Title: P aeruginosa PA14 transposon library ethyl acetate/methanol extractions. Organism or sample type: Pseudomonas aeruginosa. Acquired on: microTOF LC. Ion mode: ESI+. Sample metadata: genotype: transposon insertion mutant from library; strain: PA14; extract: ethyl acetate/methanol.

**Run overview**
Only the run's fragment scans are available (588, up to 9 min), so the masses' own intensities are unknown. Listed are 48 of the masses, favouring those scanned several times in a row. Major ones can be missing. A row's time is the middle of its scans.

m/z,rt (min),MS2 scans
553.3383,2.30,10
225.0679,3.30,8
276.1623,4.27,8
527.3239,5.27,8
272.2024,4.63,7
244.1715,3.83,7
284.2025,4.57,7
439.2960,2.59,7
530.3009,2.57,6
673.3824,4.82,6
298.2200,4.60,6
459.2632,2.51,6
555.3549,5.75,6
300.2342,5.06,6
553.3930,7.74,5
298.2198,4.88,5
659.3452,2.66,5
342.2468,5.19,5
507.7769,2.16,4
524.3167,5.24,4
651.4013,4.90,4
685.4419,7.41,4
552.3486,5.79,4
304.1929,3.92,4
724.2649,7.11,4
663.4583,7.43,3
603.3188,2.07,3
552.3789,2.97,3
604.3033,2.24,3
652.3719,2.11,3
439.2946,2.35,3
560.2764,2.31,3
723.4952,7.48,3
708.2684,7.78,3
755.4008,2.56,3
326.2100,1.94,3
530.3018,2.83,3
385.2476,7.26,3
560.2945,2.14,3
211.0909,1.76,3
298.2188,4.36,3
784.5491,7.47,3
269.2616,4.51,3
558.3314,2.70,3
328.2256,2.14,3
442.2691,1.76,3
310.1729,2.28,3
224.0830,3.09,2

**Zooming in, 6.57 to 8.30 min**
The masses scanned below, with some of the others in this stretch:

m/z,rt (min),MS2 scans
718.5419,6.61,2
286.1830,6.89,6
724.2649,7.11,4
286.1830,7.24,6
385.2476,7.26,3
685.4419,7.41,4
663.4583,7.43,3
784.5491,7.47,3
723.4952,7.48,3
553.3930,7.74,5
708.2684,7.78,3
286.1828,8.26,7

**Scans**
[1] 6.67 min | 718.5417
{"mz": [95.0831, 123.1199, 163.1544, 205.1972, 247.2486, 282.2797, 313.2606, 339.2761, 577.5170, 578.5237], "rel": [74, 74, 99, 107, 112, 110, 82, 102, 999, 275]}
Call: Likely formula C39H76NO8P ([M+H]+, ion C39H77NO8P+). Likely class: Glycerophospholipids.
Assigned peaks: m/z 578.5237 C33H73NO4P+ | m/z 577.5170 C37H69O4+ | m/z 282.2797 C18H36NO+ | m/z 205.1972 C15H25+

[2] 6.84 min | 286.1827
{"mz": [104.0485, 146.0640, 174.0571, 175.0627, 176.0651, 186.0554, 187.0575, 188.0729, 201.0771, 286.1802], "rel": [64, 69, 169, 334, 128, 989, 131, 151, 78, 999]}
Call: Likely formula C18H23NO2 ([M+H]+, ion C18H24NO2+). Likely class: Quinolines and derivatives.
Assigned peaks: m/z 286.1802 C18H24NO2+ precursor | m/z 186.0554 C11H8NO2+ | m/z 104.0485 C7H6N+

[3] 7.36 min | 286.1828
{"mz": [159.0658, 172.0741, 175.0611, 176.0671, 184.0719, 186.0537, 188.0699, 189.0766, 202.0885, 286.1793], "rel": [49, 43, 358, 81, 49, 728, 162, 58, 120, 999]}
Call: Likely formula C18H23NO2 ([M+H]+, ion C18H24NO2+).
Assigned peaks: m/z 286.1793 C18H24NO2+ precursor | m/z 202.0885 C12H12NO2+ loss of C6H12 | m/z 188.0699 C11H10NO2+ loss of C7H14 | m/z 186.0537 C11H8NO2+ | m/z 172.0741 C11H10NO+

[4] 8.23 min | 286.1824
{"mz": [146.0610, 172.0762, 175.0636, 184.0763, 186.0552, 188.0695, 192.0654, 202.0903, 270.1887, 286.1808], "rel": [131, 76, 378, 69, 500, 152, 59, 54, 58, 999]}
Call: Likely formula C18H23NO2 ([M+H]+, ion C18H24NO2+). Likely class: Quinolines and derivatives.
Assigned peaks: m/z 286.1808 C18H24NO2+ precursor | m/z 188.0695 C11H10NO2+ loss of C7H14 | m/z 186.0552 C11H8NO2+ | m/z 184.0763 C12H10NO+ | m/z 172.0762 C11H10NO+ | m/z 146.0610 C9H8NO+

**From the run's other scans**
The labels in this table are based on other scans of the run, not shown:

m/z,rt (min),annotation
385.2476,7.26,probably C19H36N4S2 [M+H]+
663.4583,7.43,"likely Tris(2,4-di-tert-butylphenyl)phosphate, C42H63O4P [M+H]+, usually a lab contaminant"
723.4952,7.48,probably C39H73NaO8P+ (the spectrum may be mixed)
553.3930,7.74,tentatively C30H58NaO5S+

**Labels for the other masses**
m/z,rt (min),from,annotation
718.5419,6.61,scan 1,probably C39H76NO8P [M+H]+
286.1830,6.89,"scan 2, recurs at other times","probably C18H23NO2 [M+H]+ (perhaps background, or a peak's tail)"
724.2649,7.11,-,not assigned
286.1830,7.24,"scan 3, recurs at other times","probably C18H23NO2 [M+H]+ (perhaps background, or a peak's tail)"
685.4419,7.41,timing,"probably [M+Na]+ of the molecule that gives 663.4583 (likely Tris(2,4-di-tert-butylphenyl)phosphate), usually a lab contaminant"
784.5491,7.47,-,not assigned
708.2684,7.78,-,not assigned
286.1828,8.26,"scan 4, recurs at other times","probably C18H23NO2 [M+H]+ (perhaps background, or a peak's tail)"

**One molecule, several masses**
- At 7.43 min, 2 masses probably come from one molecule, likely Tris(2,4-di-tert-butylphenyl)phosphate (C42H63O4P), usually a lab contaminant: 663.4583 [M+H]+ and 685.4419 [M+Na]+.